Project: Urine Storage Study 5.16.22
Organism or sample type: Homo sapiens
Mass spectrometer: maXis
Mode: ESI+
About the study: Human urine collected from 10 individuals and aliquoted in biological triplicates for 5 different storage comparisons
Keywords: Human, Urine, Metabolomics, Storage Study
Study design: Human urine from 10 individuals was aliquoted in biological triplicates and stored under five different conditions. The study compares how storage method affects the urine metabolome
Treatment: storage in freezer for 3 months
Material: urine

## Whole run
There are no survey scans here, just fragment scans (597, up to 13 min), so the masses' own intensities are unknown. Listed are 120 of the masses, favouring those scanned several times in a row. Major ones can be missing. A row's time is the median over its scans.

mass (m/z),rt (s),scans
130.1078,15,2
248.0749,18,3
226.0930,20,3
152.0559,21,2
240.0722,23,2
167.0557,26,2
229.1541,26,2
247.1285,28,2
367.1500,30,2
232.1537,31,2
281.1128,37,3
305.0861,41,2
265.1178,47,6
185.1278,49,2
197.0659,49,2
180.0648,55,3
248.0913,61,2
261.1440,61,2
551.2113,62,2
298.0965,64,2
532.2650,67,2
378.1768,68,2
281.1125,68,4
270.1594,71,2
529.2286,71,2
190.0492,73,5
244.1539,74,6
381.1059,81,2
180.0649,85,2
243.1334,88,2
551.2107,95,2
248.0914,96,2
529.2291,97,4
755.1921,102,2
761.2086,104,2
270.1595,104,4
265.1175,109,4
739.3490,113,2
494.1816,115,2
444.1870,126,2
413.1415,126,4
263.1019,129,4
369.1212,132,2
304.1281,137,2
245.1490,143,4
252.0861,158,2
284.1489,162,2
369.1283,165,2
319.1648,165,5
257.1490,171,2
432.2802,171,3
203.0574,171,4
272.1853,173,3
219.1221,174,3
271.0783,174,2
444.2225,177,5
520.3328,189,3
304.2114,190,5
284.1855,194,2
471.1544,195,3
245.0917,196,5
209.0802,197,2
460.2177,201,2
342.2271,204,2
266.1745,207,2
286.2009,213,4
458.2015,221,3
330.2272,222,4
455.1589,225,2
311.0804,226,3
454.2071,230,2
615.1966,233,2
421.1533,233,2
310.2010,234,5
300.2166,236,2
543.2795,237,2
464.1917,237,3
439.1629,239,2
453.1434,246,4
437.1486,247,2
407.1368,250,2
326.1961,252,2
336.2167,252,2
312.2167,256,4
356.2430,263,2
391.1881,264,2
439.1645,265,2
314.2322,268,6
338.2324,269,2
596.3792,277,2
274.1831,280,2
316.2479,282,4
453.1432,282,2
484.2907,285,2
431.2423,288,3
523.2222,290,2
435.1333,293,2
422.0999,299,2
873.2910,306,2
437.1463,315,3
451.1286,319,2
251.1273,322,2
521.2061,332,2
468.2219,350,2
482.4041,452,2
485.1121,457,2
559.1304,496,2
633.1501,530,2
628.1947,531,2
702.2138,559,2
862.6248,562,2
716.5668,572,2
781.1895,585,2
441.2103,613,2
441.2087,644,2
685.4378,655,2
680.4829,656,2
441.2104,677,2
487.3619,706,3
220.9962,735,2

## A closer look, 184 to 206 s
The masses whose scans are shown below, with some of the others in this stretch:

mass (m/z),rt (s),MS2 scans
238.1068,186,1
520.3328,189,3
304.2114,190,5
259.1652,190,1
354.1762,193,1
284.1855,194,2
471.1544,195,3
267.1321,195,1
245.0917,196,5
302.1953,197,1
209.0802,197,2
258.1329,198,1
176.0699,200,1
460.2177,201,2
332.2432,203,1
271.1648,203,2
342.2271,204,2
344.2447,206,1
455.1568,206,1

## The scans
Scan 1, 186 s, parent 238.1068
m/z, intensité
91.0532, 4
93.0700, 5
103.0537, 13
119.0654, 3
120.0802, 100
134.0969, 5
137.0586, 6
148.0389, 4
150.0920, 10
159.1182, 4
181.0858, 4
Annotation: Likely N-lactoyl-phenylalanine, CC(O)C(=O)NC(Cc1ccccc1)C(=O)O (C12H15NO4, [M+H]+). Estimated probability 0.89.
Candidates for C12H15NO4 [M+H]+, with the chance of each:
- N-lactoyl-phenylalanine, CC(O)C(=O)NC(Cc1ccccc1)C(=O)O, p=0.89
- something else, p=0.11
Assigned peaks:
- 91.0532 C7H7+ benzyl/tropylium
- 93.0700 C7H9+ (*Cc1ccccc1)
- 103.0537 C8H7+ (C4H9NO4 lost)
- 120.0802 C8H10N+ phenylalanine immonium
- 137.0586 C8H9O2+ (C4H7NO2 lost)

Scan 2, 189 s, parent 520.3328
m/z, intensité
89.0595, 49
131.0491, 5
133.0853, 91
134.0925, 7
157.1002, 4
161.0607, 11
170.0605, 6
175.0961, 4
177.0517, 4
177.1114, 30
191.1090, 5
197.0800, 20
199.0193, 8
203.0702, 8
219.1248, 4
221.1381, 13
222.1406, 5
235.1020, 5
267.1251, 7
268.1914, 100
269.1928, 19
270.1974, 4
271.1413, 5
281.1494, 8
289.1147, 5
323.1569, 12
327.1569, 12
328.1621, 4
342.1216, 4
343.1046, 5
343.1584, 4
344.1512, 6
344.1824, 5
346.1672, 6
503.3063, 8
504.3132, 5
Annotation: The ion is C22H50NO12+. Estimated probability 0.98.
Assigned peaks:
- 89.0595 C4H9O2+
- 131.0491 C9H7O+
- 133.0853 C6H13O3+
- 157.1002 C12H13+
- 175.0961 C8H15O4+
- 177.1114 C8H17O4+
- 197.0800 C10H13O4+
- 203.0702 C12H11O3+
- 221.1381 C10H21O5+
- 346.1672 C12H28NO10+ (C10H22O2 lost)

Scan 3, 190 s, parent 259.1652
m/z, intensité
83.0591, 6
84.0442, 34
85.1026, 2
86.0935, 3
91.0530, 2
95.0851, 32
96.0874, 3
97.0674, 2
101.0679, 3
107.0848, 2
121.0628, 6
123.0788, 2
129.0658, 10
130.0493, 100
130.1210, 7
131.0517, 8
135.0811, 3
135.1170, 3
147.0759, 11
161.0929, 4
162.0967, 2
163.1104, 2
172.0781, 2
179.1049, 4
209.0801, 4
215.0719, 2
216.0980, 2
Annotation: [M+H]+ of C12H22N2O4; a weak lead is 4-methylhexanoylglutamine, CCC(C)CCC(=O)NC(CCC(N)=O)C(=O)O or something close to it. Estimated probability 0.52.
Assigned peaks:
- 83.0591 C4H7N2+ (C8H16O4 lost)
- 84.0442 C4H6NO+ (C8H17NO3 lost)
- 95.0851 C7H11+ (C5H12N2O4 lost)
- 129.0658 C5H9N2O2+ (C7H14O2 lost)
- 130.0493 C5H8NO3+ (C7H15NO lost)
- 130.1210 C7H16NO+ (C5H7NO3 lost)
- 147.0759 C5H11N2O3+ (C7H12O lost)

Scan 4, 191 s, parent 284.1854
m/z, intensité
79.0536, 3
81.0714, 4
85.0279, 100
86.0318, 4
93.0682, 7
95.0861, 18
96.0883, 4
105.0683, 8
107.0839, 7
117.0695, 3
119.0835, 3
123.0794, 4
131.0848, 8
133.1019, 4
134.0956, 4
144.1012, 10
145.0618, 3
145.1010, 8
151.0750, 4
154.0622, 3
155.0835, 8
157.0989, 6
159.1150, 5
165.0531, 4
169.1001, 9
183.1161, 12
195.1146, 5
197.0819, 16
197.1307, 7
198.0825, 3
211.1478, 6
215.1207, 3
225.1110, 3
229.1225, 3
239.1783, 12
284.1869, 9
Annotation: acylcarnitine; CAR 8:2; C15H25NO4; [M+H]+.
Assigned peaks:
- 85.0279 C4H5O2+ (C11H21NO2 lost)
- 105.0683 C8H9+ (C7H17NO4 lost)
- 107.0839 C8H11+ (C7H15NO4 lost)
- 131.0848 C10H11+
- 134.0956 C9H12N+ (C6H14O4 lost)
- 144.1012 C7H14NO2+ (C8H12O2 lost)
- 145.1010 C11H13+
- 159.1150 C12H15+
- 169.1001 C13H13+
- 183.1161 C14H15+
- 195.1146 C15H15+
- 284.1869 precursor

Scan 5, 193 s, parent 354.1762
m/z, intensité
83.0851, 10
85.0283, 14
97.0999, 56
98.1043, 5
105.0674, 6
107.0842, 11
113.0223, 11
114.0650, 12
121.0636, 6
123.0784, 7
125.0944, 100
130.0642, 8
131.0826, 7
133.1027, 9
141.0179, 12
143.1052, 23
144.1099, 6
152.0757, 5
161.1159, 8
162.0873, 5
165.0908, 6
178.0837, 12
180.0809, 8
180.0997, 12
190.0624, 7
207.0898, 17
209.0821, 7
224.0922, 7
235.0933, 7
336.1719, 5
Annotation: Low-mass fragments fit 141.0179 C6H5O4+, 130.0642 C9H8N+, 114.0650 C4H8N3O+, 113.0223 C5H5O3+, 107.0842 C8H11+, 97.0999 C7H13+, 85.0283 C4H5O2+, 83.0851 C6H11+. Tentative formulas, best first: C15H24N5O5+ 0.13.

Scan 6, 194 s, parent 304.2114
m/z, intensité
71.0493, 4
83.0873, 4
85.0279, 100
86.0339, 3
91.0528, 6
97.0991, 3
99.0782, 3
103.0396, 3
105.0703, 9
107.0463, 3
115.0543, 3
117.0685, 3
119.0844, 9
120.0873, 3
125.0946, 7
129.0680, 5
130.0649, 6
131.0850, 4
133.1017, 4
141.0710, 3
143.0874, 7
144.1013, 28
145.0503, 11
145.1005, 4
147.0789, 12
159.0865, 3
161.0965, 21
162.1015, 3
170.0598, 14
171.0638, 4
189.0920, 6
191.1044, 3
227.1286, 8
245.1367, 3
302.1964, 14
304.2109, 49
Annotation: [M+H]+ of CAR 8:0;O, C15H29NO5 (rule-based lipid annotation).
Assigned peaks:
- 85.0279 C4H5O2+
- 91.0528 C7H7+
- 119.0844 C9H11+
- 125.0946 C8H13O+ (C7H17NO4 lost)
- 130.0649 C9H8N+
- 131.0850 C10H11+
- 144.1013 C7H14NO2+ (C8H16O3 lost)
- 147.0789 C10H11O+
- 304.2109 precursor

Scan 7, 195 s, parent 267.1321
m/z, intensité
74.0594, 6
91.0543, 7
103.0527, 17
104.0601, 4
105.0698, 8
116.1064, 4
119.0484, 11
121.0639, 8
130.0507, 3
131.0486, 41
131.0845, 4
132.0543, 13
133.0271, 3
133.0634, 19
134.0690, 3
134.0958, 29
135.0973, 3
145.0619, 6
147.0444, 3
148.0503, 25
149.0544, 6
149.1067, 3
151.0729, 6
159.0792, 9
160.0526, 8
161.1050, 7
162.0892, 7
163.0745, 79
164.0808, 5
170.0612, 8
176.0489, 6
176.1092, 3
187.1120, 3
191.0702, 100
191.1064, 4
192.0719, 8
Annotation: Low-mass fragments fit 134.0958 C9H12N+, 105.0698 C8H9+, 103.0527 C8H7+, 91.0543 C7H7+, 74.0594 C3H8NO+. Tentative formulas, best first: C13H19N2O4+ 0.12.

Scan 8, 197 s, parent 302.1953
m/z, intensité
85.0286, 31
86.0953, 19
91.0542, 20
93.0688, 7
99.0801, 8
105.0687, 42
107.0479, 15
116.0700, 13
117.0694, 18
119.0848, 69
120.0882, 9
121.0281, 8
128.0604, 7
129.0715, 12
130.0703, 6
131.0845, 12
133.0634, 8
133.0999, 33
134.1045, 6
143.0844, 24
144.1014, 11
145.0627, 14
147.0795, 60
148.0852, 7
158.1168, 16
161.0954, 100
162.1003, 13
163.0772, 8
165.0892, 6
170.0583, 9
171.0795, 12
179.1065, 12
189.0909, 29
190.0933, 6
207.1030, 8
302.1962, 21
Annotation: The ion is C15H28NO5+. Estimated probability 0.99.
Assigned peaks:
- 85.0286 C4H5O2+
- 86.0953 C5H12N+
- 91.0542 C7H7+
- 93.0688 C7H9+
- 99.0801 C6H11O+
- 105.0687 C8H9+
- 107.0479 C7H7O+
- 116.0700 C5H10NO2+ (C10H18O3 lost)
- 117.0694 C9H9+
- 119.0848 C9H11+
- 121.0281 C7H5O2+
- 131.0845 C10H11+
- 133.0634 C9H9O+
- 133.0999 C10H13+
- 143.0844 C11H11+
- 144.1014 C7H14NO2+ (C8H14O3 lost)
- 147.0795 C10H11O+
- 158.1168 C8H16NO2+ (C7H12O3 lost)
- 161.0954 C11H13O+
- 165.0892 C10H13O2+
- 171.0795 C12H11O+
- 189.0909 C12H13O2+
- 302.1962 precursor

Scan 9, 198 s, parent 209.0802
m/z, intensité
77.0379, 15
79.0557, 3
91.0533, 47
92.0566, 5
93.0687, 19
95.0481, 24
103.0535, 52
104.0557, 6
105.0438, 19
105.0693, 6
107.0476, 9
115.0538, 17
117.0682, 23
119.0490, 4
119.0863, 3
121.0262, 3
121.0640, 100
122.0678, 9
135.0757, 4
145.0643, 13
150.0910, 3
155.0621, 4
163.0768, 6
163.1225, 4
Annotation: The ion is C11H13O4+. Estimated probability 1.00.
Assigned peaks:
- 77.0379 C6H5+ (C5H8O4 lost)
- 91.0533 C7H7+ (C4H6O4 lost)
- 93.0687 C7H9+ (C4H4O4 lost)
- 95.0481 C6H7O+ (C5H6O3 lost)
- 103.0535 C8H7+ (C3H6O4 lost)
- 105.0693 C8H9+ (C3H4O4 lost)
- 107.0476 C7H7O+ (C4H6O3 lost)
- 115.0538 C9H7+ (C2H6O4 lost)
- 121.0640 C8H9O+ (C3H4O3 lost)
- 145.0643 C10H9O+ (CH2O2 + H2O lost)

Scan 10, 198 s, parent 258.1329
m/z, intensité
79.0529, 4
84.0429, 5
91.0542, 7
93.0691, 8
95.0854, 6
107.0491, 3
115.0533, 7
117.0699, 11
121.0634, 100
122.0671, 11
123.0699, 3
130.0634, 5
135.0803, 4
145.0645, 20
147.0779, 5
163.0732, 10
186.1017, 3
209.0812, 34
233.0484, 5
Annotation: C12H20NO5+; most likely C12H16O5 as [M+NH4]+. No structure assigned. Estimated probability 0.94.
Candidates for C12H16O5 [M+NH4]+, with the chance of each:
- 2-hydroxy-3-[4-(2-methoxyethyl)phenoxy]propanoic acid, COCCc1ccc(OCC(O)C(=O)O)cc1, p=0.18
- something else, p=0.82
Assigned peaks:
- 91.0542 C7H7+ (C5H13NO5 lost)
- 93.0691 C7H9+ (C5H11NO5 lost)
- 95.0854 C7H11+ (C5H9NO5 lost)
- 115.0533 C9H7+
- 117.0699 C9H9+
- 121.0634 C8H9O+ (C4H11NO4 lost)
- 135.0803 C9H11O+ (C3H9NO4 lost)
- 145.0645 C10H9O+

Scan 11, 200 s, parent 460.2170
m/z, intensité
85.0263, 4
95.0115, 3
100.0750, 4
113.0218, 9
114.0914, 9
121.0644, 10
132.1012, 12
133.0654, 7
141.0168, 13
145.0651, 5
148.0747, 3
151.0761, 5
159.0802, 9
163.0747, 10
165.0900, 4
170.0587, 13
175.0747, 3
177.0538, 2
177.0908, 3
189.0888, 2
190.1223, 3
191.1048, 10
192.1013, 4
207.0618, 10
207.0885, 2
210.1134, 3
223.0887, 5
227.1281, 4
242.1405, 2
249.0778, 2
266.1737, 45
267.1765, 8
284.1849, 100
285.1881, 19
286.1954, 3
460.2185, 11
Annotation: C21H34NO10+; most likely C21H33NO10 as [M+H]+. No structure assigned. Estimated probability 0.91.
Assigned peaks:
- 113.0218 C5H5O3+
- 114.0914 C6H12NO+
- 121.0644 C8H9O+
- 132.1012 C6H14NO2+
- 141.0168 C6H5O4+
- 159.0802 C11H11O+
- 163.0747 C10H11O2+
- 165.0900 C10H13O2+
- 170.0587 C11H8NO+
- 191.1048 C12H15O2+
- 266.1737 C15H24NO3+ (C6H10O7 lost)
- 284.1849 C15H26NO4+ (C6H8O6 lost)
- 460.2185 precursor

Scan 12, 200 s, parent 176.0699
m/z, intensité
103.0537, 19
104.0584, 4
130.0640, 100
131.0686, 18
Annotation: Likely Indole-3-acetic acid, O=C(O)Cc1c[nH]c2ccccc12 (C10H9NO2, [M+H]+). Estimated probability 0.71.
Candidates for C10H9NO2 [M+H]+, with the chance of each:
- Indole-3-acetic acid, O=C(O)Cc1c[nH]c2ccccc12, p=0.71
- something else, p=0.29
Assigned peaks:
- 103.0537 C8H7+ (C2H3NO2 lost)
- 130.0640 C9H8N+ indolylmethyl (quinolinium)

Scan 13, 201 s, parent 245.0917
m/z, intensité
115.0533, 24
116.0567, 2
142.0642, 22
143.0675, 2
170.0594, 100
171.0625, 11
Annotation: C13H13N2O3+; most likely C13H12N2O3 as [M+H]+. No structure assigned. Estimated probability 1.00.
Assigned peaks:
- 115.0533 C9H7+ (C4H6N2O3 lost)
- 142.0642 C10H8N+ (C3H5NO3 lost)
- 170.0594 C11H8NO+ (C2H5NO2 lost)

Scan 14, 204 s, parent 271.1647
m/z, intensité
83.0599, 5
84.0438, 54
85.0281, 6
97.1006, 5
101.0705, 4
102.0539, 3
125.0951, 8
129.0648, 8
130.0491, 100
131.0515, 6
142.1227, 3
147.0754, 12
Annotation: C13H23N2O4+; most likely C13H22N2O4 as [M+H]+. No structure assigned. Estimated probability 0.94. Likely class: Carboxylic acids and derivatives.
Assigned peaks:
- 83.0599 C4H7N2+ (C9H16O4 lost)
- 84.0438 C4H6NO+ (C9H17NO3 lost)
- 85.0281 C4H5O2+ (C9H18N2O2 lost)
- 97.1006 C7H13+ (C6H10N2O4 lost)
- 125.0951 C8H13O+ (C5H10N2O3 lost)
- 129.0648 C5H9N2O2+ (C8H14O2 lost)
- 130.0491 C5H8NO3+ (C8H15NO lost)
- 147.0754 C5H11N2O3+ (C8H12O lost)

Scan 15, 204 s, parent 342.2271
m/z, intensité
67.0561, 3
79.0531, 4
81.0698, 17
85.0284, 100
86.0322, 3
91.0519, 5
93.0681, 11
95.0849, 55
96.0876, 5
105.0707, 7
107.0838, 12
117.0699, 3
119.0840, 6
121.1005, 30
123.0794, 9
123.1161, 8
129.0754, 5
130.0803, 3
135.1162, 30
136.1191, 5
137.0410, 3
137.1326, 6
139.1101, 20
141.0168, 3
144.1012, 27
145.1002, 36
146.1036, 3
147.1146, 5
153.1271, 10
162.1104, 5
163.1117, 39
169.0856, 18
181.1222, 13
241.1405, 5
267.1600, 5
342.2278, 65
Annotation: [M+H]+ of CAR 11:2;O, C18H31NO5 (rule-based lipid annotation). The places of the oxygens and of any double bond are not determined.
Assigned peaks:
- 81.0698 C6H9+
- 85.0284 C4H5O2+
- 95.0849 C7H11+
- 119.0840 C9H11+
- 121.1005 C9H13+
- 123.0794 C8H11O+
- 123.1161 C9H15+
- 135.1162 C10H15+
- 137.1326 C10H17+
- 139.1101 C9H15O+
- 144.1012 C7H14NO2+ (C11H18O3 lost)
- 145.1002 C11H13+
- 153.1271 C10H17O+ (C8H15NO4 lost)
- 163.1117 C11H15O+ (C7H17NO4 lost)
- 169.0856 C9H13O3+ (C9H19NO2 lost)
- 181.1222 C11H17O2+ (C7H15NO3 lost)
- 342.2278 precursor

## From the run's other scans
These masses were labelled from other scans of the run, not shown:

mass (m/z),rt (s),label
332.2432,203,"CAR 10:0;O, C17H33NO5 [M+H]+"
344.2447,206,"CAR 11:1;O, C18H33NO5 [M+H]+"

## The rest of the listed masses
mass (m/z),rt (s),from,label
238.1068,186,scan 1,"likely N-lactoyl-phenylalanine, C12H15NO4 [M+H]+"
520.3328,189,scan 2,C22H50NO12+
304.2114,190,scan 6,"CAR 8:0;O, C15H29NO5 [M+H]+"
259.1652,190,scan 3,"tentatively 4-methylhexanoylglutamine or an isomer, C12H22N2O4 [M+H]+"
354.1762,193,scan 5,no label
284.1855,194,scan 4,"CAR 8:2, C15H25NO4 [M+H]+"
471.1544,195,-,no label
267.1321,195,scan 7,no label
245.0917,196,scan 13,probably C13H12N2O3 [M+H]+
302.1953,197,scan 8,C15H28NO5+
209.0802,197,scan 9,C11H13O4+
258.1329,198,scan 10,probably C12H16O5 [M+NH4]+
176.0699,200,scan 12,"likely Indole-3-acetic acid, C10H9NO2 [M+H]+"
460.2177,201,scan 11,probably C21H33NO10 [M+H]+
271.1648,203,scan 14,probably C13H22N2O4 [M+H]+
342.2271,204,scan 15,"CAR 11:2;O, C18H31NO5 [M+H]+"
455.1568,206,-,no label